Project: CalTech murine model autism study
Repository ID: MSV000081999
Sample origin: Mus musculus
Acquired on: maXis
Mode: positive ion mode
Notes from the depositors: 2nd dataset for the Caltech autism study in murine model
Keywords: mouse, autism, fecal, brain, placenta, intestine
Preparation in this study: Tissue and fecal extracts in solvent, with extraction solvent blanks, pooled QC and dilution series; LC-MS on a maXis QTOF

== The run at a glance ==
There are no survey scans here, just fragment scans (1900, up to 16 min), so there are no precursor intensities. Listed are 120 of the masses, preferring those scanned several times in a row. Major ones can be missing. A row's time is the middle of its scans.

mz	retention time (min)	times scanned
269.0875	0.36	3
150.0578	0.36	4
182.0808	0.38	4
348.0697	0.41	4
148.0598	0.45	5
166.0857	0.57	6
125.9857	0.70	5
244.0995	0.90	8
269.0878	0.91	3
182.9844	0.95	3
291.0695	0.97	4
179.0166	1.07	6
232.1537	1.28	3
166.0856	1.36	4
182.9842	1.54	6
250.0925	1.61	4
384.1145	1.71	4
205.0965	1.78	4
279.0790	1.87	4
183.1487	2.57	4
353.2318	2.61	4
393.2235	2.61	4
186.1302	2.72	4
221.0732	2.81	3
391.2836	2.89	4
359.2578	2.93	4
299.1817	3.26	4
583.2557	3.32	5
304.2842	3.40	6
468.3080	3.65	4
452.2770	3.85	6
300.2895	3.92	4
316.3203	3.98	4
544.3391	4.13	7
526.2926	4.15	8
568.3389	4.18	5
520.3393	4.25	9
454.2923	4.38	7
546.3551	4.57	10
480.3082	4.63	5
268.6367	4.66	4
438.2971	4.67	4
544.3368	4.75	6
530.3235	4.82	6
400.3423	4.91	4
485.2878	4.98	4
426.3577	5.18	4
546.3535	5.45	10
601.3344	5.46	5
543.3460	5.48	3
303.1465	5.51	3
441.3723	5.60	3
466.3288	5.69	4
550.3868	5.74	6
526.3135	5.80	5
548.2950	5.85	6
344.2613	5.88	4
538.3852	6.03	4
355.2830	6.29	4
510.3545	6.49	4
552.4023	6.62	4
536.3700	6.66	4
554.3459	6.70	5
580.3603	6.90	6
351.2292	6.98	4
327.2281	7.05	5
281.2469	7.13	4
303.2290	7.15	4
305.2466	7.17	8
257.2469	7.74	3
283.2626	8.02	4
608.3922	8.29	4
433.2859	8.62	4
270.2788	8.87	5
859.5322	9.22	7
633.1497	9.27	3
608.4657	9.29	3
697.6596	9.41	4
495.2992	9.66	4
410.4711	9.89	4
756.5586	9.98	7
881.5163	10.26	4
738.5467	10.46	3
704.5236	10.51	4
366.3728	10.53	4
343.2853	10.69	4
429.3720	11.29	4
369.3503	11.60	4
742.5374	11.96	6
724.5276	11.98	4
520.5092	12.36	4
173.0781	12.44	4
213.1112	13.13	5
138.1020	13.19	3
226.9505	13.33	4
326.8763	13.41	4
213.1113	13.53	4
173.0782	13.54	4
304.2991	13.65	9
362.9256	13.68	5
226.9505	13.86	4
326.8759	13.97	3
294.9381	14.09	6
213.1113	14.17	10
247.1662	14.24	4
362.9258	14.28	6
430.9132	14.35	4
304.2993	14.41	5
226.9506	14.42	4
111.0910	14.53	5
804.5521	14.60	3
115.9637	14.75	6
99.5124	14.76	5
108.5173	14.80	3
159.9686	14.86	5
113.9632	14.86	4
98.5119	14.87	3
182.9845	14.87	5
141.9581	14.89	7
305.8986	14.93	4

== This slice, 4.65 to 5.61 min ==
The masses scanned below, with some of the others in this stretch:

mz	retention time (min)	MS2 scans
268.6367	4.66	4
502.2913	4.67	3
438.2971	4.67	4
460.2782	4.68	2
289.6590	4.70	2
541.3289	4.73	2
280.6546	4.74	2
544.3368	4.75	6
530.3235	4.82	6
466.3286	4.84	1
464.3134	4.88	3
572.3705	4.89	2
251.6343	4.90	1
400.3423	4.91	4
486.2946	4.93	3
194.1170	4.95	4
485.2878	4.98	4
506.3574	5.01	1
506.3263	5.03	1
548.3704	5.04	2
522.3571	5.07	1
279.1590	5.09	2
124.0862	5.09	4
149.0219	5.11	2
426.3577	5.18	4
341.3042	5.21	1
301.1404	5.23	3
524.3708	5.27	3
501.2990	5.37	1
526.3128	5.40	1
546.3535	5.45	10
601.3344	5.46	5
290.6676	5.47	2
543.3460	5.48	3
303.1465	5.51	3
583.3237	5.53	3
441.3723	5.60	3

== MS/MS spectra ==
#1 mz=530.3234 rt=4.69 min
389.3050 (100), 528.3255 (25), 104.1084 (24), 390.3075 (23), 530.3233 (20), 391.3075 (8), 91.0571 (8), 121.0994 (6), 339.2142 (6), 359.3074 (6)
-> Fragments are those of a lysophosphatidylethanolamine. Mass fits LPE 22:4, C27H48NO7P, as [M+H]+.
Peak assignments: m/z 389.3050 C25H41O3+; m/z 530.3233 precursor

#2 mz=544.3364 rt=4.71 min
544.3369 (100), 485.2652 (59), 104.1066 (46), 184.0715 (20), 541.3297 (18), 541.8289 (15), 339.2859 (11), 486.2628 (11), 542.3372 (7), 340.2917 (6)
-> Ion C26H52NNaO7P+, likely [M+Na]+ of C26H52NO7P; structure open. (p = 0.93). Likely class: Glycerophospholipids.
Peak assignments: m/z 104.1066 C5H14NO+; m/z 339.2859 C19H40NaO3+; m/z 485.2652 C23H43NaO7P+ (loss of C3H9N); m/z 544.3369 precursor

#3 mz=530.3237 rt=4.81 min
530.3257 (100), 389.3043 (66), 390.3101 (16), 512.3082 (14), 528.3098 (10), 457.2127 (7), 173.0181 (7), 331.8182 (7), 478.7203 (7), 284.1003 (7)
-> Lipid: LPE 22:4 (C27H48NO7P, [M+H]+). The chain is known only by its carbons and double bonds.
Peak assignments: m/z 389.3043 C25H41O3+; m/z 530.3257 precursor

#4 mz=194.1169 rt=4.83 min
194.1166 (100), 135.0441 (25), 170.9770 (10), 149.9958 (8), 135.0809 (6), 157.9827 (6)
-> The ion is C11H16NO2+. (p = 0.98).
Peak assignments: m/z 135.0441 C8H7O2+ (loss of C3H9N); m/z 135.0809 C9H11O+ (loss of C2H5NO); m/z 194.1166 precursor

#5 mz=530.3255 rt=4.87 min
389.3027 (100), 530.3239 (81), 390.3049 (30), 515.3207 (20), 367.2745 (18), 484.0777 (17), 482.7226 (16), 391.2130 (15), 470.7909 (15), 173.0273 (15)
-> LPE 22:4, C27H48NO7P, [M+H]+; lysophosphatidylethanolamine by its class-specific fragments. Double-bond position and branching are not determined.
Peak assignments: m/z 389.3027 C25H41O3+; m/z 530.3239 precursor

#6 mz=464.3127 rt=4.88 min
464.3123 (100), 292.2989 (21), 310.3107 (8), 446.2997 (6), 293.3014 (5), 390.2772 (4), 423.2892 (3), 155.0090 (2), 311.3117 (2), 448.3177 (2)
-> Level 3: C23H46NO6P | [M+H]+ | LPE O-18:2 or isomer. Double-bond position and branching are not determined. Class: ether lysophosphatidylethanolamine.
Peak assignments: m/z 155.0090 C3H8O5P+; m/z 292.2989 C20H38N+; m/z 310.3107 C20H40NO+; m/z 390.2772 C20H41NO4P+ (loss of C3H6O2); m/z 446.2997 C23H45NO5P+ (loss of H2O); m/z 464.3123 precursor

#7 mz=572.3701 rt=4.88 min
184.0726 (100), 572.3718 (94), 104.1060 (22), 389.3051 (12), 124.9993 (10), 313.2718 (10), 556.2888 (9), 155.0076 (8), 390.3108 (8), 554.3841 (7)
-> Level 3: LPC 22:4 | C30H54NO7P | [M+H]+.
Peak assignments: m/z 104.1060 C5H14NO+; m/z 124.9993 C2H6O4P+; m/z 184.0726 C5H15NO4P+; m/z 313.2718 C19H37O3+; m/z 389.3051 C25H41O3+; m/z 390.3108 C21H45NO3P+; m/z 572.3718 precursor

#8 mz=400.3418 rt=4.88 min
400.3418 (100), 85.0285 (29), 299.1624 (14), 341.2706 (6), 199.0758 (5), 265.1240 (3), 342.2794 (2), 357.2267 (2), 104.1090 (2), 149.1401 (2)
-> The ion is C23H46NO4+. (p = 0.99). Likely class: Fatty Acyls.
Peak assignments: m/z 85.0285 C4H5O2+; m/z 400.3418 precursor

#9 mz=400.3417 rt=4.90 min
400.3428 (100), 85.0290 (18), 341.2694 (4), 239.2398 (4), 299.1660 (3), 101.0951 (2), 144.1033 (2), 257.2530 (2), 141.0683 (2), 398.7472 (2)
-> The ion is C23H46NO4+. (p = 1.00). Likely class: Fatty Acyls.
Peak assignments: m/z 85.0290 C4H5O2+; m/z 101.0951 C6H13O+; m/z 341.2694 C20H37O4+ (loss of C3H9N); m/z 400.3428 precursor

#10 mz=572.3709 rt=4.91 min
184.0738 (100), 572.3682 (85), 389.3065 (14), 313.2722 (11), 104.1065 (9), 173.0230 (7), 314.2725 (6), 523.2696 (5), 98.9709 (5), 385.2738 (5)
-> lysophosphatidylcholine; LPC 22:4; C30H54NO7P; [M+H]+. Double-bond position and branching are not determined.
Peak assignments: m/z 104.1065 C5H14NO+; m/z 184.0738 C5H15NO4P+; m/z 313.2722 C19H37O3+; m/z 572.3682 precursor

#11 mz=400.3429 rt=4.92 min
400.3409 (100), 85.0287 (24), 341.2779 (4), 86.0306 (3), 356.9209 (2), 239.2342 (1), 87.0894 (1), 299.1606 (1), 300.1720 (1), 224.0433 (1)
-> The ion is C23H46NO4+. (p = 0.99).
Peak assignments: m/z 85.0287 C4H5O2+; m/z 400.3409 precursor

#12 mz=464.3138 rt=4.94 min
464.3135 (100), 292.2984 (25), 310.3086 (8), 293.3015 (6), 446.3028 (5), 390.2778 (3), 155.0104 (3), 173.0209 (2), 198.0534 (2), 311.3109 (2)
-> Tentative: LPE O-18:2 (C23H46NO6P, [M+H]+).
Peak assignments: m/z 155.0104 C3H8O5P+; m/z 173.0209 C3H10O6P+; m/z 292.2984 C20H38N+; m/z 310.3086 C20H40NO+; m/z 390.2778 C20H41NO4P+ (loss of C3H6O2); m/z 446.3028 C23H45NO5P+ (loss of H2O); m/z 464.3135 precursor

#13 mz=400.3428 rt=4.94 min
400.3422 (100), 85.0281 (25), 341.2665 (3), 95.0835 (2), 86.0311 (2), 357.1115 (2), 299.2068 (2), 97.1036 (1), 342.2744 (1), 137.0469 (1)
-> The ion is C23H46NO4+. (p = 0.98). Likely class: Fatty Acyls.
Peak assignments: m/z 85.0281 C4H5O2+; m/z 341.2665 C20H37O4+ (loss of C3H9N); m/z 400.3422 precursor

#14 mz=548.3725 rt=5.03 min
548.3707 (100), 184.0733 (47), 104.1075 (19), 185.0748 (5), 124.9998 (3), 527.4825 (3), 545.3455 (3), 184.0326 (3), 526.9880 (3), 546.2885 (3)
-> LPC 20:2, C28H54NO7P, [M+H]+; lysophosphatidylcholine by its class-specific fragments. The chain is known only by its carbons and double bonds.
Peak assignments: m/z 104.1075 C5H14NO+; m/z 124.9998 C2H6O4P+; m/z 184.0733 C5H15NO4P+; m/z 548.3707 precursor

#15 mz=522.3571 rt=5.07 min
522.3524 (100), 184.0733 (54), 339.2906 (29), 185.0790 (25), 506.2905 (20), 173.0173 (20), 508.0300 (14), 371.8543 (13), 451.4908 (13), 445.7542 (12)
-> lysophosphatidylcholine; LPC 18:1; C26H52NO7P; [M+H]+.
Peak assignments: m/z 184.0733 C5H15NO4P+; m/z 522.3524 precursor

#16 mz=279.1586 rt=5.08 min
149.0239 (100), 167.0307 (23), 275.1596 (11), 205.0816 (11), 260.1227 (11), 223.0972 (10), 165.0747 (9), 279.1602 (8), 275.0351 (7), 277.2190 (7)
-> Ion C16H23O4+, likely [M+H]+ of C16H22O4; structure open. (p = 0.90). Likely class: Benzene and substituted derivatives.
Peak assignments: m/z 149.0239 C8H5O3+; m/z 223.0972 C12H15O4+ (loss of C4H8); m/z 279.1602 precursor
Structure candidates for C16H22O4 [M+H]+, most likely first: Dibutyl phthalate, CCCCOC(=O)c1ccccc1C(=O)OCCCC, p=0.15; Dibutyl terephthalate, CCCCOC(=O)c1ccc(C(=O)OCCCC)cc1, p=0.04; Octyl hydrogen phthalate, CCCCCCCCOC(=O)c1ccccc1C(=O)O, p=0.03; something else, p=0.78

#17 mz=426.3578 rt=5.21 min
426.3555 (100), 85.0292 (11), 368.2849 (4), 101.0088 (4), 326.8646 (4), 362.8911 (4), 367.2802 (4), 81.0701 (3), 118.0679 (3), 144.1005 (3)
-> Lipid: CAR 18:1 (C25H47NO4, [M+H]+).
Peak assignments: m/z 81.0701 C6H9+; m/z 85.0292 C4H5O2+; m/z 144.1005 C7H14NO2+; m/z 426.3555 precursor

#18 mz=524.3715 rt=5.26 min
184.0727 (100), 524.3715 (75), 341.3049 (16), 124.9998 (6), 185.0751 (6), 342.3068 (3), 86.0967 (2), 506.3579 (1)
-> The ion is C26H55NO7P+. (p = 1.00). Likely class: Glycerophospholipids.
Peak assignments: m/z 124.9998 C2H6O4P+; m/z 184.0727 C5H15NO4P+; m/z 341.3049 C21H41O3+; m/z 524.3715 precursor

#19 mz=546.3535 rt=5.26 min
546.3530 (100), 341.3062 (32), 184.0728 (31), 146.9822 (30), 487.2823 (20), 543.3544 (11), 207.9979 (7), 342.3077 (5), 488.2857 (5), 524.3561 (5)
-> The ion is C26H54NNaO7P+. (p = 0.96). Likely class: Glycerophospholipids. A better scan would help confirm this.
Peak assignments: m/z 146.9822 C2H5NaO4P+; m/z 207.9979 C3H8NNaO6P+; m/z 546.3530 precursor

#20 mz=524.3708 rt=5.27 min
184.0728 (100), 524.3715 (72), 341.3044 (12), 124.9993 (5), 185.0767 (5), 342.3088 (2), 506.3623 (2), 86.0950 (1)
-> The ion is C26H55NO7P+. (p = 1.00). Likely class: Glycerophospholipids.
Peak assignments: m/z 124.9993 C2H6O4P+; m/z 184.0728 C5H15NO4P+; m/z 341.3044 C21H41O3+; m/z 524.3715 precursor

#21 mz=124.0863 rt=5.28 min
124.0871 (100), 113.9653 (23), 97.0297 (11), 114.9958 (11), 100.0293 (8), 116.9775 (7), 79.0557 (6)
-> Best ion formula, uncertain: C6H10N3+.

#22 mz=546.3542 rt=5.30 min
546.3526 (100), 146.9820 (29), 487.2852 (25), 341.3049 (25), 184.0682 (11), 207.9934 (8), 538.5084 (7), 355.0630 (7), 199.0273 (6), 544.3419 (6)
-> Best ion formula, uncertain: C26H54NNaO7P+.

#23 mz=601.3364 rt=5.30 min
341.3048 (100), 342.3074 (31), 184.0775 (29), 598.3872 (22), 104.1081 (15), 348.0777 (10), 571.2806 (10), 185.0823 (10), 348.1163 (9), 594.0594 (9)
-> A weak lead: LPI 18:0, C27H53O12P, [M+H]+.

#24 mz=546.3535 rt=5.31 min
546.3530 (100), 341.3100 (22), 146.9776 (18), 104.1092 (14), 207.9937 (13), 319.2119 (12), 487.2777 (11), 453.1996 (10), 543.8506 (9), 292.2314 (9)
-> Best ion formula, uncertain: C26H54NNaO7P+.

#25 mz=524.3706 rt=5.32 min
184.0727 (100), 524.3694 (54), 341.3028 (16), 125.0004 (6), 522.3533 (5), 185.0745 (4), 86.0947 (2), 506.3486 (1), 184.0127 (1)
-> The ion is C26H55NO7P+. (p = 1.00). Likely class: Glycerophospholipids.
Peak assignments: m/z 125.0004 C2H6O4P+; m/z 184.0727 C5H15NO4P+; m/z 341.3028 C21H41O3+; m/z 524.3694 precursor

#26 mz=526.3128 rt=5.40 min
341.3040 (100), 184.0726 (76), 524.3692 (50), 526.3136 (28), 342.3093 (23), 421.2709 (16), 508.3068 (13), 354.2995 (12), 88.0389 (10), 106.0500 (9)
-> [M+H]+ of LPS 18:0, C24H48NO9P. (p = 0.93).
Peak assignments: m/z 88.0389 C3H6NO2+; m/z 106.0500 C3H8NO3+; m/z 184.0726 C5H15NO4P+; m/z 341.3040 C21H41O3+; m/z 354.2995 C21H40NO3+; m/z 421.2709 C21H42O6P+; m/z 526.3136 precursor

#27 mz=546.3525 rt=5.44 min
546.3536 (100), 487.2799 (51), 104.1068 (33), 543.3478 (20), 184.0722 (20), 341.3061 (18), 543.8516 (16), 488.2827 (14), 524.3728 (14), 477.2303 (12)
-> A weak lead: LPC 18:0, C26H54NO7P, [M+Na]+. (p = 0.67).
Peak assignments: m/z 104.1068 C5H14NO+; m/z 341.3061 C21H41O3+; m/z 487.2799 C23H45NaO7P+ (loss of C3H9N); m/z 546.3536 precursor

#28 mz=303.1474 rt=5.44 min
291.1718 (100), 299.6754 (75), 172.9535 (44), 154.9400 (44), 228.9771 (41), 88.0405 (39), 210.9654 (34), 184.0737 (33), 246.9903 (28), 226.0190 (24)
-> Formula: undetermined. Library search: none.

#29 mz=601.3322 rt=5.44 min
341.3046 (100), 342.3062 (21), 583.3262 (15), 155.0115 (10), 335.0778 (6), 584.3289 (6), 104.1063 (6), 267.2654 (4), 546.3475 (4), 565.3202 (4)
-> [M+H]+ of LPI 18:0, C27H53O12P. (p = 0.91).
Peak assignments: m/z 341.3046 C21H41O3+; m/z 583.3262 C27H52O11P+ (loss of H2O)

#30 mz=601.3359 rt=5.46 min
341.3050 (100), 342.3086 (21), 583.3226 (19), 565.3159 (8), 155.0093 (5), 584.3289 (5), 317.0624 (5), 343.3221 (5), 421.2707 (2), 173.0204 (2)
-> [M+H]+ of LPI 18:0, C27H53O12P. (p = 0.93).
Peak assignments: m/z 155.0093 C3H8O5P+; m/z 341.3050 C21H41O3+; m/z 343.3221 C21H43O3+; m/z 565.3159 C27H50O10P+ (loss of 2 H2O); m/z 583.3226 C27H52O11P+ (loss of H2O)

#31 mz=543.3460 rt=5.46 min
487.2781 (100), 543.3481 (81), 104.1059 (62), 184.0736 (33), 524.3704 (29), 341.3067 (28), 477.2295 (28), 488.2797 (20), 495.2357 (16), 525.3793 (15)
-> By mass alone: 104.1059 C5H14NO+. Commonly read as 104.1059 (choline), though other structures fit. Formula: undetermined. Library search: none.

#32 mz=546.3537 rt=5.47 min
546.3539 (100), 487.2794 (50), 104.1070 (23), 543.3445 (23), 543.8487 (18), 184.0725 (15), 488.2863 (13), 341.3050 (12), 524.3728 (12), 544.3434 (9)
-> Probably LPC 18:0, C26H54NO7P, as [M+Na]+. (p = 0.82).
Peak assignments: m/z 104.1070 C5H14NO+; m/z 341.3050 C21H41O3+; m/z 487.2794 C23H45NaO7P+ (loss of C3H9N); m/z 546.3539 precursor

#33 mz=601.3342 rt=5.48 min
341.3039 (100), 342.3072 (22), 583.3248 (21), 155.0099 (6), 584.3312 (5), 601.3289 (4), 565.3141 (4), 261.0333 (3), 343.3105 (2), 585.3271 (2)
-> [M+H]+ of LPI 18:0, C27H53O12P. (p = 0.94).
Peak assignments: m/z 155.0099 C3H8O5P+; m/z 341.3039 C21H41O3+; m/z 583.3248 C27H52O11P+ (loss of H2O); m/z 601.3289 precursor

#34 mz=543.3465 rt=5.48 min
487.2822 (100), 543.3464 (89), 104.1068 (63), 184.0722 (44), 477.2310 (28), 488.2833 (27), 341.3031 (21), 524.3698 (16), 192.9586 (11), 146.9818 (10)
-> Losses from the precursor: C4H8 to 487.2822. By mass alone: 104.1068 C5H14NO+. Commonly read as 104.1068 (choline), though other structures fit. Formula: undetermined. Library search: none.

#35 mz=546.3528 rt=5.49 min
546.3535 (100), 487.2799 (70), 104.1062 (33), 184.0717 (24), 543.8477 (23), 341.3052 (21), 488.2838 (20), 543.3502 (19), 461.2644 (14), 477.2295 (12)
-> A weak lead: LPC 18:0, C26H54NO7P, [M+Na]+. (p = 0.68).
Peak assignments: m/z 104.1062 C5H14NO+; m/z 341.3052 C21H41O3+; m/z 461.2644 C21H43NaO7P+ (loss of C5H11N); m/z 487.2799 C23H45NaO7P+ (loss of C3H9N); m/z 546.3535 precursor

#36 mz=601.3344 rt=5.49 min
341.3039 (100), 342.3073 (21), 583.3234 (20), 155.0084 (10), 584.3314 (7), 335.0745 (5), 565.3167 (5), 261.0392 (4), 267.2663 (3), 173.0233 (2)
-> [M+H]+ of LPI 18:0, C27H53O12P. (p = 0.94).
Peak assignments: m/z 261.0392 C13H9O6+; m/z 335.0745 C9H20O11P+; m/z 341.3039 C21H41O3+; m/z 583.3234 C27H52O11P+ (loss of H2O)

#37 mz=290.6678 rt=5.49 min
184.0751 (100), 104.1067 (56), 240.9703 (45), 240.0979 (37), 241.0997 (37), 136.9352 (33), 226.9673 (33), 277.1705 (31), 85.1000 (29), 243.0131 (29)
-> By mass alone: 85.1000 C6H13+. Formula: undetermined. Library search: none.

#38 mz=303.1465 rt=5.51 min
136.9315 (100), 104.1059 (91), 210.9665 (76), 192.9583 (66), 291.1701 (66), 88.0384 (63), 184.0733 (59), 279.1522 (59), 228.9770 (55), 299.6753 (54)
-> By mass alone: 104.1059 C5H14NO+, 88.0384 C3H6NO2+. Commonly read as 104.1059 (choline), though other structures fit. Formula: undetermined. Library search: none.

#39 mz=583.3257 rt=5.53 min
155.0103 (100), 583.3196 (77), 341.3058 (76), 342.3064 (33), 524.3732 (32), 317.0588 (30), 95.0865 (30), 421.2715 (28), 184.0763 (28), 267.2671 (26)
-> Best ion formula, uncertain: C32H48NaO8+. A better scan would help confirm this.

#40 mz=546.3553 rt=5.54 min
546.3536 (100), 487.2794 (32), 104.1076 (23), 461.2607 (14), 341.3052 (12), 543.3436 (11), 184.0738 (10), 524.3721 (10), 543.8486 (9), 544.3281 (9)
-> A weak lead: LPC 18:0, C26H54NO7P, [M+Na]+. (p = 0.56).
Peak assignments: m/z 104.1076 C5H14NO+; m/z 341.3052 C21H41O3+; m/z 461.2607 C21H43NaO7P+ (loss of C5H11N); m/z 487.2794 C23H45NaO7P+ (loss of C3H9N); m/z 546.3536 precursor

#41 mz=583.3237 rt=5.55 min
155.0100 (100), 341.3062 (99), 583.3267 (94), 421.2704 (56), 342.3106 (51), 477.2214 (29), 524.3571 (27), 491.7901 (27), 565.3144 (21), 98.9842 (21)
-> Best ion formula, uncertain: C32H48NaO8+. A better scan would help confirm this. (p = 0.73).
Peak assignments: m/z 341.3062 C21H41O3+; m/z 421.2704 C26H38NaO3+; m/z 565.3144 C32H46NaO7+ (loss of H2O); m/z 583.3267 precursor

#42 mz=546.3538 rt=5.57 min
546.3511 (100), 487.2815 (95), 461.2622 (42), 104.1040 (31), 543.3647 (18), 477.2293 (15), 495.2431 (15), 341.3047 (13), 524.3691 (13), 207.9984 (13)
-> A weak lead: LPC 18:0, C26H54NO7P, [M+Na]+. (p = 0.56).
Peak assignments: m/z 207.9984 C3H8NNaO6P+; m/z 341.3047 C21H41O3+; m/z 461.2622 C21H43NaO7P+ (loss of C5H11N); m/z 487.2815 C23H45NaO7P+ (loss of C3H9N); m/z 546.3511 precursor

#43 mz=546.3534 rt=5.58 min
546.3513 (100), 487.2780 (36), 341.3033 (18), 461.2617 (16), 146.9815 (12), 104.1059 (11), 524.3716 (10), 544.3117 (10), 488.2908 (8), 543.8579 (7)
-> Best ion formula, uncertain: C26H54NNaO7P+. (p = 0.68). Likely class: Glycerophospholipids.
Peak assignments: m/z 104.1059 C5H14NO+; m/z 146.9815 C2H5NaO4P+; m/z 341.3033 C21H41O3+; m/z 461.2617 C21H43NaO7P+ (loss of C5H11N); m/z 487.2780 C23H45NaO7P+ (loss of C3H9N); m/z 546.3513 precursor

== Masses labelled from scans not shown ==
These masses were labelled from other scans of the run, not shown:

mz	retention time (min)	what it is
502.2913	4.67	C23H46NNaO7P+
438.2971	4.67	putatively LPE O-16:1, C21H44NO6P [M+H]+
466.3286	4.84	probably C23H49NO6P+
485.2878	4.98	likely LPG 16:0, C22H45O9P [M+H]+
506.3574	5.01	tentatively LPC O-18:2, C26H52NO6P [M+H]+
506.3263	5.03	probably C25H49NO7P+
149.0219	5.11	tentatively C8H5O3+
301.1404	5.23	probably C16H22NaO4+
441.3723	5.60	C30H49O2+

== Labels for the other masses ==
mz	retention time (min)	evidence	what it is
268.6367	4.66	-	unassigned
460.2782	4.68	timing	probably [M+Na]+ of the molecule that gives 438.2971 (putatively LPE O-16:1)
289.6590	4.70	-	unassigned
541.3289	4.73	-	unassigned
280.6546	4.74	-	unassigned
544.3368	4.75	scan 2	probably C26H52NO7P [M+Na]+
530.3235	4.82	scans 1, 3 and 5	LPE 22:4, C27H48NO7P [M+H]+
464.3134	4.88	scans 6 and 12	tentatively LPE O-18:2 or an isomer, C23H46NO6P [M+H]+
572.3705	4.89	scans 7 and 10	LPC 22:4, C30H54NO7P [M+H]+
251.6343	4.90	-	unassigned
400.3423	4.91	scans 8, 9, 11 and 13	C23H46NO4+
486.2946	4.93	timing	probably [M+Na]+ of the molecule that gives 464.3134 (tentatively LPE O-18:2 or an isomer)
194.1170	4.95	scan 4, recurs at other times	C11H16NO2+ (perhaps background, or a peak's tail)
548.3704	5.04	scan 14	LPC 20:2, C28H54NO7P [M+H]+
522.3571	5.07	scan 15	LPC 18:1, C26H52NO7P [M+H]+
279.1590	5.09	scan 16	probably C16H22O4 [M+H]+
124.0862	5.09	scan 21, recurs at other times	tentatively C6H10N3+ (perhaps background, or a peak's tail)
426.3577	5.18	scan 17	CAR 18:1, C25H47NO4 [M+H]+
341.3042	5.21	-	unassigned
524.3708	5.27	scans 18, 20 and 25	C26H55NO7P+
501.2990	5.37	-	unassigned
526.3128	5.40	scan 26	LPS 18:0, C24H48NO9P [M+H]+
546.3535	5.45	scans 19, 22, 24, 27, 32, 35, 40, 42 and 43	likely LPC 18:0, C26H54NO7P [M+Na]+
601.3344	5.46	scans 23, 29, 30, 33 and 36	LPI 18:0, C27H53O12P [M+H]+
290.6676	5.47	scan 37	unassigned
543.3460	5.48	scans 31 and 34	unassigned
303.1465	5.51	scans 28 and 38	unassigned
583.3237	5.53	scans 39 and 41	tentatively C32H48NaO8+

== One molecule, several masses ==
- At 4.67 min, 2 masses probably come from one molecule, putatively LPE O-16:1 (C21H44NO6P): 438.2971 [M+H]+ and 460.2782 [M+Na]+.
- At 4.88 min, 2 masses probably come from one molecule, tentatively LPE O-18:2 or an isomer (C23H46NO6P): 464.3134 [M+H]+ and 486.2946 [M+Na]+.